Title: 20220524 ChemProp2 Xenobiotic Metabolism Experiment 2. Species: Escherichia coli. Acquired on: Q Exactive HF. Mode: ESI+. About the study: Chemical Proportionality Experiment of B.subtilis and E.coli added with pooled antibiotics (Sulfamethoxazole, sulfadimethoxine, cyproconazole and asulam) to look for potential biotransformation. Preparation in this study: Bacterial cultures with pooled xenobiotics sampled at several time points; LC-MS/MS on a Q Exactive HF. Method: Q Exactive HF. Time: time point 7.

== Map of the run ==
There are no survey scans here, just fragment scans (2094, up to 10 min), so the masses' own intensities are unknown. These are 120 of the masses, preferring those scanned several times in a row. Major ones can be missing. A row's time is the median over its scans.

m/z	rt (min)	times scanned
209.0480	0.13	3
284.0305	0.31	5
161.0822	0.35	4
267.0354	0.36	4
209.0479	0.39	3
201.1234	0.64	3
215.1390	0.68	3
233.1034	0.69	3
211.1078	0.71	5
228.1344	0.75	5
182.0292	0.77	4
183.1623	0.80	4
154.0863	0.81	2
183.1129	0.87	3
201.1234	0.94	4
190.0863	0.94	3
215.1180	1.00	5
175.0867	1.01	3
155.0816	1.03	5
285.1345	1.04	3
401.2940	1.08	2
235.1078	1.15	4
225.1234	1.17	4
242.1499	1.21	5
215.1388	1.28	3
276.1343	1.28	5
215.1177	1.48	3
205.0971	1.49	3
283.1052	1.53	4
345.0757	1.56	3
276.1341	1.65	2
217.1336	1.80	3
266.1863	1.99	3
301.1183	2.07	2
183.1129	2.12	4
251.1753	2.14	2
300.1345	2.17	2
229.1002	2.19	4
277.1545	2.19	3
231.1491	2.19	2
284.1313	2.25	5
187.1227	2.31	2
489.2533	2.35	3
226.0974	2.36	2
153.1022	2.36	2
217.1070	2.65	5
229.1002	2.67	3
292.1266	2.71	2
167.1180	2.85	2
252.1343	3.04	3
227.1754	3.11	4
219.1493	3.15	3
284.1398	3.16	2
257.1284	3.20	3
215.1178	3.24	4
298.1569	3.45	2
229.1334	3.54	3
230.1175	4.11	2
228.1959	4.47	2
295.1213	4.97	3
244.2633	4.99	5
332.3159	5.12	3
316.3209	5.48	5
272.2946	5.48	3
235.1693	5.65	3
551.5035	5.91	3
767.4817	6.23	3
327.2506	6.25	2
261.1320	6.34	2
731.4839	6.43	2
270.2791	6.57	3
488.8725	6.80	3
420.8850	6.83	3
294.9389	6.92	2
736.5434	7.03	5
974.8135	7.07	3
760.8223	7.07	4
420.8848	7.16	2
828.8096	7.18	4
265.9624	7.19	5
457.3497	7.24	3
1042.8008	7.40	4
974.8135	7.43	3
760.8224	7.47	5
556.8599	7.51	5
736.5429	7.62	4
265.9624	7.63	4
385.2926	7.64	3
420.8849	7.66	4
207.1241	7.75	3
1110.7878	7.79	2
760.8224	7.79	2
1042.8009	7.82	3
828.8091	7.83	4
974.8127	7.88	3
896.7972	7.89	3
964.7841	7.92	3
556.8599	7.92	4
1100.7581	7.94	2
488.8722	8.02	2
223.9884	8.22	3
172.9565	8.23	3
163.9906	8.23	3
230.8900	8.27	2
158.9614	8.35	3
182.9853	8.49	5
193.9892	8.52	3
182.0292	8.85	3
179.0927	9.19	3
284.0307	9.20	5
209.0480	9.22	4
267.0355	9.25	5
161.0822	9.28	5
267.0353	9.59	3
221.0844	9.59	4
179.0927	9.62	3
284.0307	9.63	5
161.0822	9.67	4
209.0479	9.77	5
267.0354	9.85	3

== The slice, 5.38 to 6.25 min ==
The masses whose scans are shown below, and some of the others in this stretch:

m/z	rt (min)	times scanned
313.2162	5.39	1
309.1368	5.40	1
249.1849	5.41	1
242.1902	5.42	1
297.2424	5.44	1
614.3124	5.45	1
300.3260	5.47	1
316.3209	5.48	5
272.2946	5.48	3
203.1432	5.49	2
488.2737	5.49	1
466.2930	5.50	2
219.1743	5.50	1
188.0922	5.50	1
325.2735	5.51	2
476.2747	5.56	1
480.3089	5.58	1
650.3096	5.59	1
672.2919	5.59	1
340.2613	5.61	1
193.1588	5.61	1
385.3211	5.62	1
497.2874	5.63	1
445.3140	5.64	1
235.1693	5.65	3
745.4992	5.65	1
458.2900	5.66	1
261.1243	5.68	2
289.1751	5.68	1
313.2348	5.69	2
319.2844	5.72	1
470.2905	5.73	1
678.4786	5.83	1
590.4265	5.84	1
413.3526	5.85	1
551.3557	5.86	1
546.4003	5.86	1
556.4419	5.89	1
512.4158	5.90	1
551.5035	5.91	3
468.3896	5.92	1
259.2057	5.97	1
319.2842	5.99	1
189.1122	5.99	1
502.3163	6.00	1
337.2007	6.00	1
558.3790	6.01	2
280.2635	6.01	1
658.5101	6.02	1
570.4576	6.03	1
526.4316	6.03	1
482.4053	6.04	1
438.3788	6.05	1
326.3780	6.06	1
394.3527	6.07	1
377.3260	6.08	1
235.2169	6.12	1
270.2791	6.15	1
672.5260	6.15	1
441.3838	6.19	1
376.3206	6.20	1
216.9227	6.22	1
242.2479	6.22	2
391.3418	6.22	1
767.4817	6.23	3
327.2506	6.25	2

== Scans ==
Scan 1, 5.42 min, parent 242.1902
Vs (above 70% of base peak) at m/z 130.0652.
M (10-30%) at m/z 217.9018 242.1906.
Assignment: Composition C17H24N+; not identified further. (p = 0.97).
Assigned peaks:
- 130.0652 C9H8N+ (C8H16 lost)
- 242.1906 precursor
Structure candidates, most likely first:
- 2-octylisoquinolin-2-ium, CCCCCCCC[n+]1ccc2ccccc2c1 as [M]+, p=27%
- 1-pentyl-2,3,4,9-tetrahydro-1H-carbazole, CCCCCC1CCCc2c1[nH]c1ccccc21 as [M+H]+, p=3%
- none of these, p=70%

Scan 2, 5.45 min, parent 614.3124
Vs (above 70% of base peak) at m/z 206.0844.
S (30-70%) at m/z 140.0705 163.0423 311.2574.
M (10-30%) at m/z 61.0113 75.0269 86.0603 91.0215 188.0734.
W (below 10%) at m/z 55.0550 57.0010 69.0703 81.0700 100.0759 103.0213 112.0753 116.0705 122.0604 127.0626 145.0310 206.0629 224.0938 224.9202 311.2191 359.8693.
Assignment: Fragments with one fitting formula: 140.0705 C7H10NO2+, 122.0604 C7H8NO+, 116.0705 C5H10NO2+, 100.0759 C5H10NO+, 86.0603 C4H8NO+, 81.0700 C6H9+, 69.0703 C5H9+.

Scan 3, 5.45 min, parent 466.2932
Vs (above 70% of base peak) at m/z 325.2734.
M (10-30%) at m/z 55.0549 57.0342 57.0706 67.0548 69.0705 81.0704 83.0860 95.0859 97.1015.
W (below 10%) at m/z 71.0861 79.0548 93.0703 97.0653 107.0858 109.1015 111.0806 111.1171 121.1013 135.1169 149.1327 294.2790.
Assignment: Fragments are those of a lysophosphatidylethanolamine. Mass fits LPE 17:1, C22H44NO7P, as [M+H]+. The chain is known only by its carbons and double bonds.
Assigned peaks:
- 55.0549 C4H7+
- 57.0342 C3H5O+
- 57.0706 C4H9+
- 67.0548 C5H7+
- 69.0705 C5H9+
- 71.0861 C5H11+
- 79.0548 C6H7+
- 81.0704 C6H9+
- 83.0860 C6H11+
- 93.0703 C7H9+
- 95.0859 C7H11+
- 97.0653 C6H9O+
- 97.1015 C7H13+
- 107.0858 C8H11+
- 109.1015 C8H13+
- 121.1013 C9H13+
- 135.1169 C10H15+
- 149.1327 C11H17+
- 325.2734 C20H37O3+ (C2H8NO4P lost)

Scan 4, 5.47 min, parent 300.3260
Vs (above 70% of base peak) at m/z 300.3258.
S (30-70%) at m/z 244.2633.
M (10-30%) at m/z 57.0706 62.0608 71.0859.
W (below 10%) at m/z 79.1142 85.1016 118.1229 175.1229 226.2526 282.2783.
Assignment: Ion C19H42NO+, likely [M+H]+ of C19H41NO; structure open. (p = 0.95).
Assigned peaks:
- 57.0706 C4H9+
- 62.0608 C2H8NO+
- 71.0859 C5H11+
- 85.1016 C6H13+
- 118.1229 C6H16NO+ (C13H26 lost)
- 226.2526 C15H32N+ (C4H10O lost)
- 244.2633 C15H34NO+ (C4H8 lost)
- 300.3258 precursor

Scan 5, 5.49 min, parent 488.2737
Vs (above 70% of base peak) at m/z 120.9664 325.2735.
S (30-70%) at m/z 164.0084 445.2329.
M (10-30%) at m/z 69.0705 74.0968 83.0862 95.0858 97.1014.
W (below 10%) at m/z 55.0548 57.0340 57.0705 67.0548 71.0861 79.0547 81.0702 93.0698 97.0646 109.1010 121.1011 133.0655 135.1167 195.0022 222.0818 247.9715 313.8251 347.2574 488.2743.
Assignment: Elutes with scan 3, and the two masses fit one molecule, C22H44NO7P, as [M+H]+ there and [M+Na]+ here. So this ion is probably C22H44NNaO7P+.
Assigned peaks:
- 55.0548 C4H7+
- 57.0340 C3H5O+
- 57.0705 C4H9+
- 67.0548 C5H7+
- 69.0705 C5H9+
- 74.0968 C4H12N+
- 79.0547 C6H7+
- 81.0702 C6H9+
- 83.0862 C6H11+
- 93.0698 C7H9+
- 95.0858 C7H11+
- 97.0646 C6H9O+
- 97.1014 C7H13+
- 109.1010 C8H13+
- 121.1011 C9H13+
- 133.0655 C9H9O+
- 135.1167 C10H15+
- 164.0084 C2H8NNaO4P+
- 325.2735 C20H37O3+ (C2H7NNaO4P lost)
- 445.2329 C20H39NaO7P+ (C2H5N lost)
- 488.2743 precursor

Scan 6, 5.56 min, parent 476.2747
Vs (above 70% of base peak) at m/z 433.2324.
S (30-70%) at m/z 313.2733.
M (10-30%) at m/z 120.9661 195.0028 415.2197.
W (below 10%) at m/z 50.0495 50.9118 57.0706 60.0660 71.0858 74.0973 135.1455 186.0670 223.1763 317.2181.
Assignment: Tentatively the lipid LPE 16:0 (C21H44NO7P, [M+Na]+). (p = 0.58).
Assigned peaks:
- 57.0706 C4H9+
- 71.0858 C5H11+
- 74.0973 C4H12N+
- 195.0028 C3H9NaO6P+
- 313.2733 C19H37O3+ (C2H7NNaO4P lost)
- 433.2324 C19H39NaO7P+ (C2H5N lost)

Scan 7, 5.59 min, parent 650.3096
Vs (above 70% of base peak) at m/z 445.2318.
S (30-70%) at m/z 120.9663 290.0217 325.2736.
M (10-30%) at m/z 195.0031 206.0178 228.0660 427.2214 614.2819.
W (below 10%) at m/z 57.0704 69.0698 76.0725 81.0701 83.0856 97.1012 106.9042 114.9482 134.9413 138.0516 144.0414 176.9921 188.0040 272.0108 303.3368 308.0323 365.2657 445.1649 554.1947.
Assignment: Fragments with one fitting formula: 97.1012 C7H13+, 83.0856 C6H11+, 81.0701 C6H9+, 69.0698 C5H9+.

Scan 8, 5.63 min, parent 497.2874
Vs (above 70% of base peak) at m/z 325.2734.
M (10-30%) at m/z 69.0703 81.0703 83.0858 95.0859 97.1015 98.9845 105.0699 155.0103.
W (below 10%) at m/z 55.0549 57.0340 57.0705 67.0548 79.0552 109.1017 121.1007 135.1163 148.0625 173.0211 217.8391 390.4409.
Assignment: Tentatively the lipid LPG 17:1 (C23H45O9P, [M+H]+). (p = 0.59).
Assigned peaks:
- 55.0549 C4H7+
- 57.0340 C3H5O+
- 57.0705 C4H9+
- 67.0548 C5H7+
- 69.0703 C5H9+
- 79.0552 C6H7+
- 81.0703 C6H9+
- 83.0858 C6H11+
- 95.0859 C7H11+
- 97.1015 C7H13+
- 98.9845 H4O4P+
- 105.0699 C8H9+
- 109.1017 C8H13+
- 121.1007 C9H13+
- 135.1163 C10H15+
- 155.0103 C3H8O5P+
- 173.0211 C3H10O6P+
- 325.2734 C20H37O3+ (C3H9O6P lost)

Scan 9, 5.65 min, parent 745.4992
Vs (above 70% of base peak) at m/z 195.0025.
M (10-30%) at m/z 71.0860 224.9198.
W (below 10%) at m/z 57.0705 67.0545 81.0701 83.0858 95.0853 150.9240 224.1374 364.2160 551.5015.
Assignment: Ion C38H75NaO10P+, likely [M+Na]+ of C38H75O10P; structure open. (p = 0.95).
Assigned peaks:
- 57.0705 C4H9+
- 67.0545 C5H7+
- 71.0860 C5H11+
- 81.0701 C6H9+
- 83.0858 C6H11+
- 95.0853 C7H11+
- 195.0025 C3H9NaO6P+
- 551.5015 C33H68NaO4+ (C5H7O6P lost)

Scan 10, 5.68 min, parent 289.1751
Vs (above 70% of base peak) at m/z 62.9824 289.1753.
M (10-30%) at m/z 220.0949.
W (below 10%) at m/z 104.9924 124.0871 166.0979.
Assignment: Fragments with one fitting formula: 166.0979 C8H12N3O+, 124.0871 C6H10N3+.

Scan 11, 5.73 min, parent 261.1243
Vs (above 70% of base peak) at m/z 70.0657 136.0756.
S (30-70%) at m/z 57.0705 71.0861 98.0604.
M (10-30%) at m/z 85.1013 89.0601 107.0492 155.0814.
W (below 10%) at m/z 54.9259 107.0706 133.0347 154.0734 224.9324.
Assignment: Fragments with one fitting formula: 155.0814 C7H11N2O2+, 136.0756 C8H10NO+, 107.0706 C4H11O3+, 107.0492 C7H7O+, 98.0604 C5H8NO+, 89.0601 C4H9O2+, 85.1013 C6H13+, 71.0861 C5H11+, 70.0657 C4H8N+. Often a marker: 136.0756 (tyrosine immonium), 89.0601 (polyethylene glycol unit), 70.0657 (proline immonium); isomers are possible.

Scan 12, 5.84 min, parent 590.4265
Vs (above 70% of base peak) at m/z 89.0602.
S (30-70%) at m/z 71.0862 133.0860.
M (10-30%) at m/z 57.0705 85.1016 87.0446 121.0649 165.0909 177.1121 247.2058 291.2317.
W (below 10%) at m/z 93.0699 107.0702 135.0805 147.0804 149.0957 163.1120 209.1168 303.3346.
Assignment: Ion C31H60NO9+, likely [M+NH4]+ of C31H56O9; structure open. (p = 0.98).
Assigned peaks:
- 57.0705 C4H9+
- 71.0862 C5H11+
- 85.1016 C6H13+
- 87.0446 C4H7O2+
- 121.0649 C8H9O+
- 135.0805 C9H11O+
- 147.0804 C10H11O+
- 149.0957 C10H13O+
- 165.0909 C10H13O2+
- 209.1168 C12H17O3+
- 247.2058 C17H27O+
- 291.2317 C19H31O2+
Structure candidates for C31H56O9 [M+NH4]+, most likely first:
- CCCCCCCCCc1ccc(OCCOCCOCCOCCOCCOCCOCCOCCO)cc1, p=42%
- CCCCCCC(C)(C)c1ccc(OCCOCCOCCOCCOCCOCCOCCOCCO)cc1, p=7%
- CCC(C)CCC(CC)c1ccc(OCCOCCOCCOCCOCCOCCOCCOCCO)cc1, p=3%
- none of these, p=48%

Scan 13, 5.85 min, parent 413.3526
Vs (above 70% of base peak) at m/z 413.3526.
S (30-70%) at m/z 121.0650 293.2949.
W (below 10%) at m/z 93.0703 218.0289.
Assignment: Ion C27H45N2O+, likely [M+H]+ of C27H44N2O; structure open. (p = 0.74).
Assigned peaks:
- 93.0703 C7H9+
- 121.0650 C8H9O+
- 293.2949 C19H37N2+ (C8H8O lost)
- 413.3526 precursor

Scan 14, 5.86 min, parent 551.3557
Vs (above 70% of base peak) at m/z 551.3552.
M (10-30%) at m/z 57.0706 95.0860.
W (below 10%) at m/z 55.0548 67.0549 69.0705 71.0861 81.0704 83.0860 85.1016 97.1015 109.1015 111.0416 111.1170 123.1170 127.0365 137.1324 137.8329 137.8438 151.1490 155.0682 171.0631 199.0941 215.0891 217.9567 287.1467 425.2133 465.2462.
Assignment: Ion C29H52NaO8+, likely [M+Na]+ of C29H52O8; structure open. (p = 0.98).
Assigned peaks:
- 55.0548 C4H7+
- 57.0706 C4H9+
- 67.0549 C5H7+
- 69.0705 C5H9+
- 71.0861 C5H11+
- 81.0704 C6H9+
- 83.0860 C6H11+
- 85.1016 C6H13+
- 95.0860 C7H11+
- 97.1015 C7H13+
- 109.1015 C8H13+
- 111.0416 C4H8NaO2+
- 111.1170 C8H15+
- 123.1170 C9H15+
- 127.0365 C4H8NaO3+
- 137.1324 C10H17+
- 151.1490 C11H19+
- 155.0682 C6H12NaO3+
- 171.0631 C6H12NaO4+
- 199.0941 C8H16NaO4+
- 215.0891 C8H16NaO5+
- 287.1467 C12H24NaO6+
- 465.2462 C23H38NaO8+ (C6H14 lost)
- 551.3552 precursor
Structure candidates for C29H52O8 [M+Na]+, most likely first:
- CCCCCCC(C)(C)c1ccc(OCCOCCOCCOCCOCCOCCOCCO)cc1, p=16%
- none of these, p=84%

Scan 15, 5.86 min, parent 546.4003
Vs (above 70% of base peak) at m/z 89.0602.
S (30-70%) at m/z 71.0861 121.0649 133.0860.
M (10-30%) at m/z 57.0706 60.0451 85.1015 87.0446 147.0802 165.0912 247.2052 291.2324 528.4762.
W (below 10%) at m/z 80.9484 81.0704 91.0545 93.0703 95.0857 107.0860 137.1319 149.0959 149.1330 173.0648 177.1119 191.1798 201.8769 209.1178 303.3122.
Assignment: Comes out with scan 14, and the two masses fit one molecule, C29H52O8, as [M+Na]+ there and [M+NH4]+ here. [M+NH4]+ of C29H52O8; best candidate, uncertain: CCCCCCCCCc1ccc(OCCOCCOCCOCCOCCOCCOCCO)cc1. (p = 0.53).
Assigned peaks:
- 57.0706 C4H9+
- 71.0861 C5H11+
- 81.0704 C6H9+
- 85.1015 C6H13+
- 87.0446 C4H7O2+
- 91.0545 C7H7+
- 93.0703 C7H9+
- 95.0857 C7H11+
- 107.0860 C8H11+
- 121.0649 C8H9O+
- 137.1319 C10H17+
- 147.0802 C10H11O+
- 149.0959 C10H13O+
- 149.1330 C11H17+
- 165.0912 C10H13O2+
- 191.1798 C14H23+
- 209.1178 C12H17O3+
- 247.2052 C17H27O+
- 291.2324 C19H31O2+
Structure candidates for C29H52O8 [M+NH4]+, most likely first:
- CCCCCCCCCc1ccc(OCCOCCOCCOCCOCCOCCOCCO)cc1, p=53%
- CCCCCCC(C)(C)c1ccc(OCCOCCOCCOCCOCCOCCOCCO)cc1, p=9%
- CCC(C)CCC(CC)c1ccc(OCCOCCOCCOCCOCCOCCOCCO)cc1, p=4%
- none of these, p=34%

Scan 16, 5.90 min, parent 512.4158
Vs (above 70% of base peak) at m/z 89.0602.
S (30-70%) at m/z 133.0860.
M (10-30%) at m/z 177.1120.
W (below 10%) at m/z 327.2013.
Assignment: [M+NH4]+ of C26H54O8; a weak lead is Dodecylheptaglycol, CCCCCCCCCCCCOCCOCCOCCOCCOCCOCCOCCO or something close to it. (p = 0.68).
Assigned peaks:
- 89.0602 C4H9O2+
- 133.0860 C6H13O3+
- 177.1120 C8H17O4+
- 327.2013 C14H31O8+ (C12H27N lost)

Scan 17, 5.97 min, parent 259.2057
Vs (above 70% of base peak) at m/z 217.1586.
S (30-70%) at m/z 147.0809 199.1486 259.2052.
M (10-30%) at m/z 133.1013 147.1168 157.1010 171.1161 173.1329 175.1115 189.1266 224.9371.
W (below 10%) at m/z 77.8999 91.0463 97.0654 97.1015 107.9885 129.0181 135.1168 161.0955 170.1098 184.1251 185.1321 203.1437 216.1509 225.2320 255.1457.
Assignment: Composition C18H27O+; not identified further. (p = 0.94).
Assigned peaks:
- 97.0654 C6H9O+ (C12H18 lost)
- 97.1015 C7H13+ (C11H14O lost)
- 133.1013 C10H13+ (C8H14O lost)
- 135.1168 C10H15+ (C8H12O lost)
- 147.0809 C10H11O+ (C8H16 lost)
- 147.1168 C11H15+ (C7H12O lost)
- 157.1010 C12H13+ (C6H14O lost)
- 161.0955 C11H13O+ (C7H14 lost)
- 171.1161 C13H15+ (C5H12O lost)
- 173.1329 C13H17+ (C5H10O lost)
- 175.1115 C12H15O+ (C6H12 lost)
- 185.1321 C14H17+ (C4H10O lost)
- 199.1486 C15H19+ (C3H8O lost)
- 203.1437 C14H19O+ (C4H8 lost)
- 217.1586 C15H21O+ (C3H6 lost)
- 259.2052 precursor

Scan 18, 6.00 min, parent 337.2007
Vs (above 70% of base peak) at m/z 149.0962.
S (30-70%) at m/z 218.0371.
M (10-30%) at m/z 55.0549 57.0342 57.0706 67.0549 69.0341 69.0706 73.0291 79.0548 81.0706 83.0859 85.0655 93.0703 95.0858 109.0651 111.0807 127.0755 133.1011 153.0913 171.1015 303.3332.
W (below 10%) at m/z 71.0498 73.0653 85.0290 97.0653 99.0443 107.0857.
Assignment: Ion C19H29O5+, likely [M+H]+ of C19H28O5; structure open. (p = 0.91).
Assigned peaks:
- 55.0549 C4H7+
- 57.0342 C3H5O+
- 57.0706 C4H9+
- 67.0549 C5H7+
- 69.0341 C4H5O+
- 69.0706 C5H9+
- 71.0498 C4H7O+
- 73.0291 C3H5O2+
- 73.0653 C4H9O+
- 79.0548 C6H7+
- 81.0706 C6H9+
- 83.0859 C6H11+
- 85.0290 C4H5O2+
- 85.0655 C5H9O+
- 93.0703 C7H9+
- 95.0858 C7H11+
- 97.0653 C6H9O+
- 99.0443 C5H7O2+
- 107.0857 C8H11+
- 109.0651 C7H9O+
- 111.0807 C7H11O+
- 127.0755 C7H11O2+
- 133.1011 C10H13+
- 149.0962 C10H13O+ (C9H16O4 lost)
- 153.0913 C9H13O2+ (C10H16O3 lost)
- 171.1015 C9H15O3+ (C10H14O2 lost)

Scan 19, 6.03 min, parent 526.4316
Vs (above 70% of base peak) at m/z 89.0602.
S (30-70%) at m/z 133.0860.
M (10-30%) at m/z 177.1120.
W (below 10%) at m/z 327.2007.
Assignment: Ion C27H60NO8+, likely [M+NH4]+ of C27H56O8; structure open. (p = 0.98).
Structure candidates for C27H56O8 [M+NH4]+, most likely first:
- CCCCCCCCCCCCCOCCOCCOCCOCCOCCOCCOCCO, p=19%
- CCCCCCCCCCCC(C)OCCOCCOCCOCCOCCOCCOCCO (in silico), p=10%
- none of these, p=71%

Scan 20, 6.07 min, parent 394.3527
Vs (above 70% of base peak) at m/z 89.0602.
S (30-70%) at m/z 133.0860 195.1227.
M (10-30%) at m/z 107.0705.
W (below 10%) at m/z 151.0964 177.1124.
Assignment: Ion C21H48NO5+, likely [M+NH4]+ of C21H44O5; structure open. (p = 0.98). Likely class: Organooxygen compounds.
Assigned peaks:
- 107.0705 C4H11O3+
- 151.0964 C6H15O4+
- 195.1227 C8H19O5+ (C13H29N lost)
Structure candidates for C21H44O5 [M+NH4]+, most likely first:
- 2-[2-[2-(2-tridecoxyethoxy)ethoxy]ethoxy]ethanol, CCCCCCCCCCCCCOCCOCCOCCOCCO, p=13%
- 2-[2-[2-(2-tridecan-7-yloxyethoxy)ethoxy]ethoxy]ethanol, CCCCCCC(CCCCCC)OCCOCCOCCOCCO, p=6%
- CCCCCCCCCCCC(C)OCCOCCOCCOCCO (in silico), p=4%
- none of these, p=77%

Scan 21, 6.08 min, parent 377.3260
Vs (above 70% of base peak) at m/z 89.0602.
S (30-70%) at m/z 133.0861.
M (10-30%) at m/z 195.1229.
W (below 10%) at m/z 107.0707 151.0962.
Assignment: Appears at about the same time as scan 20, and the two masses fit one molecule, C21H44O5, as [M+NH4]+ there and [M+H]+ here. [M+H]+ of C21H44O5; a weak lead is 2-[2-[2-(2-tridecoxyethoxy)ethoxy]ethoxy]ethanol, CCCCCCCCCCCCCOCCOCCOCCOCCO or something close to it. (p = 0.56). Likely class: Organooxygen compounds.
Assigned peaks:
- 107.0707 C4H11O3+
- 151.0962 C6H15O4+
- 195.1229 C8H19O5+ (C13H26 lost)

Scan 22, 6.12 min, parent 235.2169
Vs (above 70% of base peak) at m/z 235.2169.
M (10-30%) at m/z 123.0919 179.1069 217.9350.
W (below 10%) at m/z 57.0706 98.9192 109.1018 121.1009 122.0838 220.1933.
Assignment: Ion C15H27N2+, likely [M+H]+ of C15H26N2; structure open. (p = 0.84).
Assigned peaks:
- 57.0706 C4H9+ (C11H18N2 lost)
- 109.1018 C8H13+ (C7H14N2 lost)
- 121.1009 C9H13+ (C6H14N2 lost)
- 122.0838 C7H10N2+•
- 123.0919 C7H11N2+ (C8H16 lost)
- 220.1933 C14H24N2+•
- 235.2169 precursor

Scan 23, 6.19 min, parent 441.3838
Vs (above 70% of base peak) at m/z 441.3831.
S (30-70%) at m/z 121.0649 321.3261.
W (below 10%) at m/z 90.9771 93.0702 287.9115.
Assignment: Composition C29H49N2O+; not identified further. (p = 0.95). Likely class: Phenols.
Assigned peaks:
- 93.0702 C7H9+
- 121.0649 C8H9O+
- 321.3261 C21H41N2+ (C8H8O lost)
- 441.3831 precursor

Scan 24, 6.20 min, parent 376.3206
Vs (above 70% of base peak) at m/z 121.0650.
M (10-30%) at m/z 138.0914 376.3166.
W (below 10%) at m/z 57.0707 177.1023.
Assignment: Likely N-[2-(4-hydroxyphenyl)ethyl]hexadecanamide, CCCCCCCCCCCCCCCC(=O)NCCc1ccc(O)cc1 or a close isomer (C24H41NO2, [M+H]+). (p = 0.85).
Assigned peaks:
- 57.0707 C4H9+
- 121.0650 C8H9O+
- 138.0914 C8H12NO+
Structure candidates for C24H41NO2 [M+H]+, most likely first:
- N-[2-(4-hydroxyphenyl)ethyl]hexadecanamide, CCCCCCCCCCCCCCCC(=O)NCCc1ccc(O)cc1, p=48%
- none of these, p=52%

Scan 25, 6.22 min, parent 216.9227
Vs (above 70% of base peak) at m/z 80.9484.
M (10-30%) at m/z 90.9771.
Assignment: Probably not a sample metabolite as such: salt cluster ion, C2H2O4ClNa4+. (p = 0.97)

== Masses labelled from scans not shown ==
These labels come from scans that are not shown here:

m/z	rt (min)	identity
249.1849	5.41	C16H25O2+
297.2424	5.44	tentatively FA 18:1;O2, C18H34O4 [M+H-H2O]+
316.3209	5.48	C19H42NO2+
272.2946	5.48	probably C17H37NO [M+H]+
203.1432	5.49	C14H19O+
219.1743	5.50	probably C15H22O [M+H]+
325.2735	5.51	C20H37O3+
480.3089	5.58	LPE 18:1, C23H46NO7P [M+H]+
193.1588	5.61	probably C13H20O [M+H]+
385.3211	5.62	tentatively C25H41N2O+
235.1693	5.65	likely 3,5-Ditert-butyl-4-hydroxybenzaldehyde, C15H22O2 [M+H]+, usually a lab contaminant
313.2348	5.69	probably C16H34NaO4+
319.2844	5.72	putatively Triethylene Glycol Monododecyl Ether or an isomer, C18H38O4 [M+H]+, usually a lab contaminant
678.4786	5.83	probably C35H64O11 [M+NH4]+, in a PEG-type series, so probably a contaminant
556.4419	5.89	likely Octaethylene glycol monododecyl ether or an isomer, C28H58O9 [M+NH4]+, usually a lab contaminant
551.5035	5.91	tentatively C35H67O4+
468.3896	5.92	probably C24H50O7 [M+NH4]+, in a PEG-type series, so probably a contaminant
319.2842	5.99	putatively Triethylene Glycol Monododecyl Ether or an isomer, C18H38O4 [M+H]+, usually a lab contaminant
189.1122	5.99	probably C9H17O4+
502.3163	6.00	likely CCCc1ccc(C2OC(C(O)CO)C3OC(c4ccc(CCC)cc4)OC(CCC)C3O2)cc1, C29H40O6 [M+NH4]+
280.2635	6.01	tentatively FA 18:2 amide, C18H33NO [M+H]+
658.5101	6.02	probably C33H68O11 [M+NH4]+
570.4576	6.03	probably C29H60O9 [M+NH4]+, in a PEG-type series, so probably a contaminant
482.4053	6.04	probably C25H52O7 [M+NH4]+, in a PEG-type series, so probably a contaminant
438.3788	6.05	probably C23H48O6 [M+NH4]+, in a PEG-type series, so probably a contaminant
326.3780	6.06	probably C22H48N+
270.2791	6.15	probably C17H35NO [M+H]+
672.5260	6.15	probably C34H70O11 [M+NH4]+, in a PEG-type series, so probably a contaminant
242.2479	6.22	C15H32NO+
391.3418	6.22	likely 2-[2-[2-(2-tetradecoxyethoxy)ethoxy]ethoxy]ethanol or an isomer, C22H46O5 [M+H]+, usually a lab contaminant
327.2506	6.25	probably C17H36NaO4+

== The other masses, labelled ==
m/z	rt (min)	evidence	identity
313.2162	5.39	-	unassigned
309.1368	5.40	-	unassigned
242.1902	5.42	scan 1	C17H24N+
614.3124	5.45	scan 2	unassigned
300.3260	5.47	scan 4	probably C19H41NO [M+H]+
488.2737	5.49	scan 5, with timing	probably [M+Na]+ of the molecule that gives 466.2930 (LPE 17:1)
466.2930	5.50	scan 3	LPE 17:1, C22H44NO7P [M+H]+
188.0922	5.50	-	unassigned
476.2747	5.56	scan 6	tentatively LPE 16:0, C21H44NO7P [M+Na]+
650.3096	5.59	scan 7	unassigned
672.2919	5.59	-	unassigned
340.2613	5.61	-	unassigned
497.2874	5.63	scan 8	tentatively LPG 17:1, C23H45O9P [M+H]+
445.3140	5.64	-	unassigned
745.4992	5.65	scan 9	probably C38H75O10P [M+Na]+
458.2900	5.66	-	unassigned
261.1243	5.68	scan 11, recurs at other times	unassigned (perhaps background, or a peak's tail)
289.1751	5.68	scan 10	unassigned
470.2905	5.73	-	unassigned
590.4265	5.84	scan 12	probably C31H56O9 [M+NH4]+, in a PEG-type series, so probably a contaminant
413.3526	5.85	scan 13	probably C27H44N2O [M+H]+
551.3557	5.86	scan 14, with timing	probably [M+Na]+ of the molecule that gives 546.4003 (tentatively CCCCCCCCCc1ccc(OCCOCCOCCOCCOCCOCCOCCO)cc1), usually a lab contaminant
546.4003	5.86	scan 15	tentatively CCCCCCCCCc1ccc(OCCOCCOCCOCCOCCOCCOCCO)cc1, C29H52O8 [M+NH4]+, usually a lab contaminant
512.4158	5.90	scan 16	tentatively Dodecylheptaglycol or an isomer, C26H54O8 [M+NH4]+, usually a lab contaminant
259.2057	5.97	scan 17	C18H27O+
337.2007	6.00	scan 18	probably C19H28O5 [M+H]+
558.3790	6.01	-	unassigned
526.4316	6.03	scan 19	probably C27H56O8 [M+NH4]+, in a PEG-type series, so probably a contaminant
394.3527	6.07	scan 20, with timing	probably [M+NH4]+ of the molecule that gives 377.3260 (C21H44O5), usually a lab contaminant
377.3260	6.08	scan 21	tentatively 2-[2-[2-(2-tridecoxyethoxy)ethoxy]ethoxy]ethanol or an isomer, C21H44O5 [M+H]+, usually a lab contaminant
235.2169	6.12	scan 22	probably C15H26N2 [M+H]+
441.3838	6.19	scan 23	C29H49N2O+
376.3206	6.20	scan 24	likely N-[2-(4-hydroxyphenyl)ethyl]hexadecanamide or an isomer, C24H41NO2 [M+H]+
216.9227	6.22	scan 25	probably a salt cluster ion
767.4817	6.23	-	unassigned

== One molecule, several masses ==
- At 5.50 min, 2 masses probably come from one molecule, LPE 17:1 (C22H44NO7P): 466.2930 [M+H]+ and 488.2737 [M+Na]+.
- At 5.86 min, 2 masses probably come from one molecule, tentatively CCCCCCCCCc1ccc(OCCOCCOCCOCCOCCOCCOCCO)cc1 (C29H52O8), usually a lab contaminant: 546.4003 [M+NH4]+ and 551.3557 [M+Na]+.
- At 6.08 min, 2 masses probably come from one molecule, tentatively 2-[2-[2-(2-tridecoxyethoxy)ethoxy]ethoxy]ethanol or an isomer (C21H44O5), usually a lab contaminant: 377.3260 [M+H]+ and 394.3527 [M+NH4]+.